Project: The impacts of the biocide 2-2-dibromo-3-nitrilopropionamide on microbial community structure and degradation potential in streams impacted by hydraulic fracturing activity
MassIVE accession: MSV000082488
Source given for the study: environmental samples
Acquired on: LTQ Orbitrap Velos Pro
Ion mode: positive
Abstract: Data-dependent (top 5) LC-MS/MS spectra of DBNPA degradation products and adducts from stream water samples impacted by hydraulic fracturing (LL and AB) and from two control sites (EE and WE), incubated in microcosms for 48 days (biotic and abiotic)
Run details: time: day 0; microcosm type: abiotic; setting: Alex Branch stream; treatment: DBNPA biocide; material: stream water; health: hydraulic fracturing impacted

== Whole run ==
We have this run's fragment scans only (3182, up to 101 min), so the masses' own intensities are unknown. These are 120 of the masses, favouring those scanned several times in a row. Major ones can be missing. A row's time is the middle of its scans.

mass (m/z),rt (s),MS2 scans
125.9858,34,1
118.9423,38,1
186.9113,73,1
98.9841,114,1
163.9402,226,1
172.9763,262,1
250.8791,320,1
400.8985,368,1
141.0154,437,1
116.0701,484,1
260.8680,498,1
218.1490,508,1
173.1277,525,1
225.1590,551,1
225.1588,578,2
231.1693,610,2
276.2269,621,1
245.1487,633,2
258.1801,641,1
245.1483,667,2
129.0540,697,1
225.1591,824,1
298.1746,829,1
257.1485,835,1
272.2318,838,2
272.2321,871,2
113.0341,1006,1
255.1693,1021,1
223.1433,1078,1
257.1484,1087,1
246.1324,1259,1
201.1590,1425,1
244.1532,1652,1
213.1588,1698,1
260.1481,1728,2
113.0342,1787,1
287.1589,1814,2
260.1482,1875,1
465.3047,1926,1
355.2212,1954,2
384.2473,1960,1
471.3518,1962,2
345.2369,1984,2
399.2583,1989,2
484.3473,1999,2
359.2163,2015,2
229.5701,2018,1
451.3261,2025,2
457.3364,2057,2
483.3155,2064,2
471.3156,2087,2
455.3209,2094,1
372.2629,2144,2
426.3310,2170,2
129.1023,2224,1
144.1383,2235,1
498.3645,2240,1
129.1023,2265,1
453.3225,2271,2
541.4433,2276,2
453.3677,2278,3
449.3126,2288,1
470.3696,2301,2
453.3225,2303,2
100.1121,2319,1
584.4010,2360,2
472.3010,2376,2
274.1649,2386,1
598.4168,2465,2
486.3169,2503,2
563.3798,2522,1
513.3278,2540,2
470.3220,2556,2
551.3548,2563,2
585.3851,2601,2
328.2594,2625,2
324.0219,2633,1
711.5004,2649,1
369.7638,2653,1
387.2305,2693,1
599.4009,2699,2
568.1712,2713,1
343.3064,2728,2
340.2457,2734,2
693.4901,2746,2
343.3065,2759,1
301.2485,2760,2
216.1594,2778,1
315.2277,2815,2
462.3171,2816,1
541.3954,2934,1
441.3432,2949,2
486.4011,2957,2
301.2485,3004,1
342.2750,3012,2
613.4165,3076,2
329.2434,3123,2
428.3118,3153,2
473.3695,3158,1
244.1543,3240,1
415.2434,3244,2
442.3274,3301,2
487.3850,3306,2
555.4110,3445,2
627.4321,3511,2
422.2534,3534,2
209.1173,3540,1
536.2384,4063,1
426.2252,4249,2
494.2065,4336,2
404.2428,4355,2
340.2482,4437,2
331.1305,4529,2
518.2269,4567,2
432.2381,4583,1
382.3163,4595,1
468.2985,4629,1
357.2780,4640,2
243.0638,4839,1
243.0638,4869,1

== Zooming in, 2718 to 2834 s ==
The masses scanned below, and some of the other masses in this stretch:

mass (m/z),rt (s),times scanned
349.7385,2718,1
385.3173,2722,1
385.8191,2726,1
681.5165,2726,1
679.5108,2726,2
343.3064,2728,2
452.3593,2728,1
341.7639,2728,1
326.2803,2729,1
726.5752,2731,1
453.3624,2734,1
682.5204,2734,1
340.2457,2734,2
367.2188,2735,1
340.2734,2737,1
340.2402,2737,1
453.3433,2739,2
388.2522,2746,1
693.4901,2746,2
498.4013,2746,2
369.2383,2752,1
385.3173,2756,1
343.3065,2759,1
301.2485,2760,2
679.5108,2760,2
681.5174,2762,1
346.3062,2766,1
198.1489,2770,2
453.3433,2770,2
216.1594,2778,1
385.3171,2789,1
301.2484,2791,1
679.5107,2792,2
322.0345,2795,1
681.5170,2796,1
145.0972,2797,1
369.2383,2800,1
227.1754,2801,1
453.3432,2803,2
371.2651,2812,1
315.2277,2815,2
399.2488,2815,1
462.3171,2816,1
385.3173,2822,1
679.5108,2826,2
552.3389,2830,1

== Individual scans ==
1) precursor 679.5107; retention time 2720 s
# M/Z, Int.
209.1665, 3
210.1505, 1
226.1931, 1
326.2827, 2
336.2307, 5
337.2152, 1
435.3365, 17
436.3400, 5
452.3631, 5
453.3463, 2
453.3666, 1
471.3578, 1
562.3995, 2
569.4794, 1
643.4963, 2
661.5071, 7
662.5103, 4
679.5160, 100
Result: Likely formula C36H66N6O6 ([M+H]+, ion C36H67N6O6+). Estimated probability 0.75.
Ranked candidates for C36H66N6O6 [M+H]+: O=C1CCCCC(=O)NCCCCCCNC(=O)CCCCC(=O)NCCCCCCNC(=O)CCCCC(=O)NCCCCCCN1: 16%; not listed: 84%
Fragment ions: 679.5160 = precursor; 662.5103 = C36H66N6O5+•; 471.3578 = C29H47N2O3+; 453.3463 = C24H45N4O4+; 435.3365 = C26H45NO4+•; 326.2827 = C23H36N+

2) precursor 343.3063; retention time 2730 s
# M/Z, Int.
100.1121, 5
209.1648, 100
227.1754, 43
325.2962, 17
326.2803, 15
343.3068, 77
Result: Ion formula C18H39N4O2+; adduct and structure open.

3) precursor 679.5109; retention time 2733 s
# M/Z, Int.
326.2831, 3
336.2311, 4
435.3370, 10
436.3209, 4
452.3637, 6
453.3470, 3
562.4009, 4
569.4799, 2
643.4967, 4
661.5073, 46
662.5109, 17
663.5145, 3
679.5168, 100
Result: Best ion formula, uncertain: C36H67N6O6+.

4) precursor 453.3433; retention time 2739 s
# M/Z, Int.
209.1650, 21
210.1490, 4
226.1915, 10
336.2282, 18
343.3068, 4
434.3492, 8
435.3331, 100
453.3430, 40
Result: [M+H]+ of C24H44N4O4; best candidate, uncertain: O=C1CCCCC(=O)NCCCCCCNC(=O)CCCCC(=O)NCCCCCCN1. Estimated probability 0.64. Class: Lactams.
Ranked candidates for C24H44N4O4 [M+H]+: O=C1CCCCC(=O)NCCCCCCNC(=O)CCCCC(=O)NCCCCCCN1: 64%; O=C1CCCCCNC(=O)CCCCCNC(=O)CCCCCNC(=O)CCCCCN1: 8%; not listed: 28%
Fragment ions: 453.3430 = precursor; 435.3331 = C24H43N4O3+ loss of H2O; 343.3068 = C18H39N4O2+; 336.2282 = C18H30N3O3+; 226.1915 = C12H24N3O+; 210.1490 = C12H20NO2+; 209.1650 = C12H21N2O+

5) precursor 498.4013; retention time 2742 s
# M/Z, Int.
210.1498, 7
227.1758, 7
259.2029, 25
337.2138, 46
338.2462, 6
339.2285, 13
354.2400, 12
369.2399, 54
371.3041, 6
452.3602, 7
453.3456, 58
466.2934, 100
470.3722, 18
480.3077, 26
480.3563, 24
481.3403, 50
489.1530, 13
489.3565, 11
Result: Losses from the precursor: C2H4 to 470.3722, C2H7N to 453.3456.

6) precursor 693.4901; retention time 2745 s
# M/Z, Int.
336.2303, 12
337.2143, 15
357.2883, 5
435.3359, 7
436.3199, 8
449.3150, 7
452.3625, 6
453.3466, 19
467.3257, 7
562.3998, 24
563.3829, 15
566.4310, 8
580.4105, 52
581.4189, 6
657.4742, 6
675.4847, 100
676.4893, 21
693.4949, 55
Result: Best ion formula, uncertain: C36H65N6O7+. Estimated probability 0.55.
Fragment ions: 693.4949 = precursor; 675.4847 = C36H63N6O6+ loss of H2O; 657.4742 = C36H61N6O5+ loss of 2 H2O; 467.3257 = C24H43N4O5+; 449.3150 = C24H41N4O4+; 436.3199 = C24H42N3O4+; 435.3359 = C24H43N4O3+

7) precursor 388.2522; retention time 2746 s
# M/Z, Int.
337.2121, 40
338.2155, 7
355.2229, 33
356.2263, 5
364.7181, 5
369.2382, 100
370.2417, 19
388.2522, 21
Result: Likely formula C19H34N2O6 ([M+H]+, ion C19H35N2O6+). The selected precursor is its M+1 isotope peak. Estimated probability 0.84.

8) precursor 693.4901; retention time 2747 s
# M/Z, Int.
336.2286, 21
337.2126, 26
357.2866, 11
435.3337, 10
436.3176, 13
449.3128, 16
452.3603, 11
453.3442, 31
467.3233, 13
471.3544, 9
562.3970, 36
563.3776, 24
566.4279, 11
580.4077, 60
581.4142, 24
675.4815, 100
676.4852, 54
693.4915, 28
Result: Best ion formula, uncertain: C36H65N6O7+. Estimated probability 0.55.
Fragment ions: 693.4915 = precursor; 676.4852 = C36H64N6O6+•; 675.4815 = C36H63N6O6+ loss of H2O; 563.3776 = C30H51N4O6+; 471.3544 = C24H47N4O5+; 467.3233 = C24H43N4O5+; 453.3442 = C24H45N4O4+; 449.3128 = C24H41N4O4+; 436.3176 = C24H42N3O4+; 357.2866 = C18H37N4O3+; 336.2286 = C18H30N3O3+

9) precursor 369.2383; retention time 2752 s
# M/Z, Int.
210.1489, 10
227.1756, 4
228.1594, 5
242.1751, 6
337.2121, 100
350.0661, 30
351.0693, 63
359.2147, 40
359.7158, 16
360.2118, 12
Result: Best ion formula, uncertain: C19H33N2O5+. Much of the strong signal is not assigned to this ion.

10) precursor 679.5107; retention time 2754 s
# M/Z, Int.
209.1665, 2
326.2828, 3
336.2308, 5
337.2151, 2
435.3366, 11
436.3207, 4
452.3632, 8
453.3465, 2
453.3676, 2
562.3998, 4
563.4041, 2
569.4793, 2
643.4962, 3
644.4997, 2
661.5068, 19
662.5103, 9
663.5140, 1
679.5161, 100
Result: Likely formula C36H66N6O6 ([M+H]+, ion C36H67N6O6+). Estimated probability 0.75.
Ranked candidates for C36H66N6O6 [M+H]+: O=C1CCCCC(=O)NCCCCCCNC(=O)CCCCC(=O)NCCCCCCNC(=O)CCCCC(=O)NCCCCCCN1: 17%; not listed: 83%
Fragment ions: 679.5161 = precursor; 453.3465 = C24H45N4O4+; 436.3207 = C26H44O5+•; 435.3366 = C26H45NO4+•; 326.2828 = C23H36N+

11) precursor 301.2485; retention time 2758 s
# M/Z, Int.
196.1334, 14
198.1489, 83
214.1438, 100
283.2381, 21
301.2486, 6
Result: Likely formula C16H32N2O3 ([M+H]+, ion C16H33N2O3+). Estimated probability 0.96.
Fragment ions: 301.2486 = precursor; 283.2381 = C16H31N2O2+ loss of H2O; 214.1438 = C11H20NO3+ loss of C5H13N; 198.1489 = C11H20NO2+

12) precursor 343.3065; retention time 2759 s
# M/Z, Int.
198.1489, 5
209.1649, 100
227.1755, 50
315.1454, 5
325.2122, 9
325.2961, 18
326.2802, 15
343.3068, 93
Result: Ion formula C18H39N4O2+; adduct and structure open.

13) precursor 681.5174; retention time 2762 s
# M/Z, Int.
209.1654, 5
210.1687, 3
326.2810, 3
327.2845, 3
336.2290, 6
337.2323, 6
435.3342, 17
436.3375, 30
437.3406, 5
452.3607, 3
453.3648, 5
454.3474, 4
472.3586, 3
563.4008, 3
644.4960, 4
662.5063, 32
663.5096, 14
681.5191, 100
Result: Best ion formula, uncertain: C36H67N6O6+. The selected precursor is its M+2 isotope peak. Estimated probability 0.68.

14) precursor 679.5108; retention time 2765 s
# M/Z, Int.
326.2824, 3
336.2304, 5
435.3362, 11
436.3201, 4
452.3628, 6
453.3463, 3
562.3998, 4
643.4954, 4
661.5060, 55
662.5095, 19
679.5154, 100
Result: Best ion formula, uncertain: C36H67N6O6+.

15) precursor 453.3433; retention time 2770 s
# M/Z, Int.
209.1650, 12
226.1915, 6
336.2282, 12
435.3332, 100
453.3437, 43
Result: [M+H]+ of C24H44N4O4; best candidate, uncertain: O=C1CCCCC(=O)NCCCCCCNC(=O)CCCCC(=O)NCCCCCCN1. Estimated probability 0.64. Class: Lactams.
Ranked candidates for C24H44N4O4 [M+H]+: O=C1CCCCC(=O)NCCCCCCNC(=O)CCCCC(=O)NCCCCCCN1: 64%; O=C1CCCCCNC(=O)CCCCCNC(=O)CCCCCNC(=O)CCCCCN1: 8%; not listed: 28%
Fragment ions: 453.3437 = precursor; 435.3332 = C24H43N4O3+ loss of H2O; 336.2282 = C18H30N3O3+; 226.1915 = C12H24N3O+; 209.1650 = C12H21N2O+

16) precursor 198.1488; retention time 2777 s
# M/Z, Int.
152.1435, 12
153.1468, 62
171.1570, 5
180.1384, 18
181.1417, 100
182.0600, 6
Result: Likely formula C11H19NO2 ([M+H]+, ion C11H20NO2+). Much of the strong signal is not assigned to this ion.

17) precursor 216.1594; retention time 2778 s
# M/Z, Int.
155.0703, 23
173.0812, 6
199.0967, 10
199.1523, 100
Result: Ion formula C11H22NO3+; adduct and structure open. This ion alone may not settle the call. Much of the strong signal is not assigned to this ion.

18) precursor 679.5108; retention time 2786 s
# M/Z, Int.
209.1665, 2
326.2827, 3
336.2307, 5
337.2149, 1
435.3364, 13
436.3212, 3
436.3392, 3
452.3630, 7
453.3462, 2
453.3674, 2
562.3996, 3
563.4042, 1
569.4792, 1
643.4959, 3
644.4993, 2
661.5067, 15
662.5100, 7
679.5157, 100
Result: Likely formula C36H66N6O6 ([M+H]+, ion C36H67N6O6+). Estimated probability 0.75.
Ranked candidates for C36H66N6O6 [M+H]+: O=C1CCCCC(=O)NCCCCCCNC(=O)CCCCC(=O)NCCCCCCNC(=O)CCCCC(=O)NCCCCCCN1: 17%; not listed: 83%
Fragment ions: 679.5157 = precursor; 644.4993 = C36H64N6O4+•; 453.3462 = C24H45N4O4+; 436.3212 = C26H44O5+•; 435.3364 = C26H45NO4+•; 326.2827 = C23H36N+

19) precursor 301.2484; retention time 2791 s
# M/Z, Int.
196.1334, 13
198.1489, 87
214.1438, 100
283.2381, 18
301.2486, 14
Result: Likely formula C16H32N2O3 ([M+H]+, ion C16H33N2O3+). Estimated probability 0.96.
Fragment ions: 301.2486 = precursor; 283.2381 = C16H31N2O2+ loss of H2O; 214.1438 = C11H20NO3+ loss of C5H13N; 198.1489 = C11H20NO2+

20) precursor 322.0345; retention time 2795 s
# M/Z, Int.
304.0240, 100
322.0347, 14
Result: Losses from the precursor: H2O to 304.0240. Tentative formulas, best first: C9H12N3O8S+, score 0.26; C12H13NNaO6S+, score 0.11.

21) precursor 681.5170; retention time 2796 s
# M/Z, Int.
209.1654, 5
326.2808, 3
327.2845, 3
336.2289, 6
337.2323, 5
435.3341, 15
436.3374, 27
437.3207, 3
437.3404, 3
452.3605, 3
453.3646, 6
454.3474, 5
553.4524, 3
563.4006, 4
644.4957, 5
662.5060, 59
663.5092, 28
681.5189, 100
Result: Best ion formula, uncertain: C36H67N6O6+. The selected precursor is its M+2 isotope peak. Estimated probability 0.57.

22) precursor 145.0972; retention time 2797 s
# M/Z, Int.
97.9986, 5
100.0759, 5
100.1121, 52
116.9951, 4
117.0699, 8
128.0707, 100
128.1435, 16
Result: [M+H]+ of C6H12N2O2; best candidate, uncertain: Adipamide, NC(=O)CCCCC(N)=O. Estimated probability 0.64.
Ranked candidates for C6H12N2O2 [M+H]+: Adipamide, NC(=O)CCCCC(N)=O: 64%; not listed: 36%
Fragment ions: 128.0707 = C6H10NO2+ loss of NH3; 100.0759 = C5H10NO+ loss of CH3NO

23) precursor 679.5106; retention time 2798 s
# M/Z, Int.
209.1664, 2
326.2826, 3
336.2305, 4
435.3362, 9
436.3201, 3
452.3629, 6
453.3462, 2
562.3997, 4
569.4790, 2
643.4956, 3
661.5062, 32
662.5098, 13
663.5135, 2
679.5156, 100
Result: Best ion formula, uncertain: C36H67N6O6+.

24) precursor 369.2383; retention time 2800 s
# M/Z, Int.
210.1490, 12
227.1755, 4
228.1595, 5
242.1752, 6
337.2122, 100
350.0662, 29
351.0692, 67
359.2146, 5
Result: Best ion formula, uncertain: C19H33N2O5+. Estimated probability 0.61.
Fragment ions: 337.2122 = C18H29N2O4+ loss of CH4O; 242.1752 = C13H24NO3+; 228.1595 = C12H22NO3+; 227.1755 = C12H23N2O2+; 210.1490 = C12H20NO2+

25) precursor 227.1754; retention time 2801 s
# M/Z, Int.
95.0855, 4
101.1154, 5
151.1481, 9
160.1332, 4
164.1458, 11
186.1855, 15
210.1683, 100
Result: Best ion formula, uncertain: C12H23N2O2+. The call may need more than this one scan. Much of the strong signal is not assigned to this ion.

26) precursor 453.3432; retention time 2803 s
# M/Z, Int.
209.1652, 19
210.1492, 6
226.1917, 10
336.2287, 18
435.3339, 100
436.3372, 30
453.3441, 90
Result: [M+H]+ of C24H44N4O4; best candidate, uncertain: O=C1CCCCC(=O)NCCCCCCNC(=O)CCCCC(=O)NCCCCCCN1. Estimated probability 0.65. Class: Lactams.
Ranked candidates for C24H44N4O4 [M+H]+: O=C1CCCCC(=O)NCCCCCCNC(=O)CCCCC(=O)NCCCCCCN1: 65%; O=C1CCCCCNC(=O)CCCCCNC(=O)CCCCCNC(=O)CCCCCN1: 8%; not listed: 27%
Fragment ions: 453.3441 = precursor; 435.3339 = C24H43N4O3+ loss of H2O; 336.2287 = C18H30N3O3+; 226.1917 = C12H24N3O+; 210.1492 = C12H20NO2+; 209.1652 = C12H21N2O+

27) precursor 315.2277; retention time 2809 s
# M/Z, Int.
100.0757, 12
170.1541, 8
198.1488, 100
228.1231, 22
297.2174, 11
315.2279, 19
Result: Likely formula C16H30N2O4 ([M+H]+, ion C16H31N2O4+). Estimated probability 0.94.
Ranked candidates for C16H30N2O4 [M+H]+: CCCCCNC(=O)CCCCC(=O)NCCCCC(=O)O (in silico): 11%; not listed: 89%
Fragment ions: 315.2279 = precursor; 297.2174 = C16H29N2O3+ loss of H2O; 228.1231 = C11H18NO4+ loss of C5H13N; 198.1488 = C11H20NO2+; 170.1541 = C10H20NO+; 100.0757 = C5H10NO+

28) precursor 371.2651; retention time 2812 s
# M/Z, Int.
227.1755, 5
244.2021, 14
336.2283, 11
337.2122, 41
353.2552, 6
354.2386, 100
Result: [M+H]+ of C18H34N4O4; a weak lead is N'-[6-[(6-amino-6-oxohexanoyl)amino]hexyl]hexanediamide, NC(=O)CCCCC(=O)NCCCCCCNC(=O)CCCCC(N)=O or something close to it. Estimated probability 0.50.
Ranked candidates for C18H34N4O4 [M+H]+: N'-[6-[(6-amino-6-oxohexanoyl)amino]hexyl]hexanediamide, NC(=O)CCCCC(=O)NCCCCCCNC(=O)CCCCC(N)=O: 39%; not listed: 61%
Fragment ions: 354.2386 = C18H32N3O4+ loss of NH3; 353.2552 = C18H33N4O3+ loss of H2O; 336.2283 = C18H30N3O3+ loss of H2O + NH3; 244.2021 = C12H26N3O2+; 227.1755 = C12H23N2O2+

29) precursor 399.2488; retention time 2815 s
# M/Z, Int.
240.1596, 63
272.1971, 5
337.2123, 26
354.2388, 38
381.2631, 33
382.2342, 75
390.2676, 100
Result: Best ion formula, uncertain: C20H35N2O6+. Much of the strong signal is not assigned to this ion.

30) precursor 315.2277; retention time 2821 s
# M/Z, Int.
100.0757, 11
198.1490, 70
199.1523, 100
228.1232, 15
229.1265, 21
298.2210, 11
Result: Ion formula C16H31N2O4+; adduct and structure open. A better scan would help confirm this. Much of the strong signal is not assigned to this ion.

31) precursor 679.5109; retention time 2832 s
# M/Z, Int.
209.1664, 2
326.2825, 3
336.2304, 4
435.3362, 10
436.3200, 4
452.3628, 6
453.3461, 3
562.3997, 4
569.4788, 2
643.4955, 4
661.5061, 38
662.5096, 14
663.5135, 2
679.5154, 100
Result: Best ion formula, uncertain: C36H67N6O6+.

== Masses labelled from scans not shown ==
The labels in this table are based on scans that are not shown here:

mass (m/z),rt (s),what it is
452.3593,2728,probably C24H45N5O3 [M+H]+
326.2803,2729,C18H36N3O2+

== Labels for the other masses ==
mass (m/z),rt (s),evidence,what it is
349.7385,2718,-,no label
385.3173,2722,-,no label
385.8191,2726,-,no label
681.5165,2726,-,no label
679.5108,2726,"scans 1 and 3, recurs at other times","probably C36H66N6O6 [M+H]+ (perhaps background, or a peak's tail)"
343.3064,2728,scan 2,probably C18H39N4O2+
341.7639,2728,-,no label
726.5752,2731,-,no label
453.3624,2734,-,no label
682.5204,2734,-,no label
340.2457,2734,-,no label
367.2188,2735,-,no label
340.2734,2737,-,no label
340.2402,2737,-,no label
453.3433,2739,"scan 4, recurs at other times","tentatively O=C1CCCCC(=O)NCCCCCCNC(=O)CCCCC(=O)NCCCCCCN1, C24H44N4O4 [M+H]+, usually a lab contaminant (perhaps background, or a peak's tail)"
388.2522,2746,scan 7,perhaps an isotope peak of C19H35N2O6+
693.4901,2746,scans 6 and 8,tentatively C36H65N6O7+
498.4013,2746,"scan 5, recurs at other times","no label (perhaps background, or a peak's tail)"
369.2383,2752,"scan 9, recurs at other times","tentatively C19H33N2O5+ (the spectrum may be mixed) (perhaps background, or a peak's tail)"
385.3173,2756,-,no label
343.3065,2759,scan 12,probably C18H39N4O2+
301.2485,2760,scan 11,probably C16H32N2O3 [M+H]+
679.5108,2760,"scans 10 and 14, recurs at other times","probably C36H66N6O6 [M+H]+ (perhaps background, or a peak's tail)"
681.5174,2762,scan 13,perhaps an isotope peak of C36H67N6O6+
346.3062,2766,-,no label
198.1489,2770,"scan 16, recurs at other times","probably C11H19NO2 [M+H]+ (the spectrum may be mixed) (perhaps background, or a peak's tail)"
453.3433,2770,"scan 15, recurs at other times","tentatively O=C1CCCCC(=O)NCCCCCCNC(=O)CCCCC(=O)NCCCCCCN1, C24H44N4O4 [M+H]+, usually a lab contaminant (perhaps background, or a peak's tail)"
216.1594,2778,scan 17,probably C11H22NO3+ (the spectrum may be mixed)
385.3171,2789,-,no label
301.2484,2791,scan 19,probably C16H32N2O3 [M+H]+
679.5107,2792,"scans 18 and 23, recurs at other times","probably C36H66N6O6 [M+H]+ (perhaps background, or a peak's tail)"
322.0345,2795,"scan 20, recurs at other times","no label (perhaps background, or a peak's tail)"
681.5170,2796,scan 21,perhaps an isotope peak of C36H67N6O6+
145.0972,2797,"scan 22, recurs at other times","tentatively Adipamide, C6H12N2O2 [M+H]+ (perhaps background, or a peak's tail)"
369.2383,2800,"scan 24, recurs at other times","tentatively C19H33N2O5+ (perhaps background, or a peak's tail)"
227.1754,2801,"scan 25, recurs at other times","tentatively C12H23N2O2+ (the spectrum may be mixed) (perhaps background, or a peak's tail)"
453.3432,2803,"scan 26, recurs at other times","tentatively O=C1CCCCC(=O)NCCCCCCNC(=O)CCCCC(=O)NCCCCCCN1, C24H44N4O4 [M+H]+, usually a lab contaminant (perhaps background, or a peak's tail)"
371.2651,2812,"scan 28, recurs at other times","tentatively N'-[6-[(6-amino-6-oxohexanoyl)amino]hexyl]hexanediamide or an isomer, C18H34N4O4 [M+H]+, usually a lab contaminant (perhaps background, or a peak's tail)"
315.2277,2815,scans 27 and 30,probably C16H30N2O4 [M+H]+
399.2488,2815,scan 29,tentatively C20H35N2O6+ (the spectrum may be mixed)
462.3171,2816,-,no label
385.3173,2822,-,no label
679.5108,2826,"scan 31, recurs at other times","tentatively C36H67N6O6+ (perhaps background, or a peak's tail)"
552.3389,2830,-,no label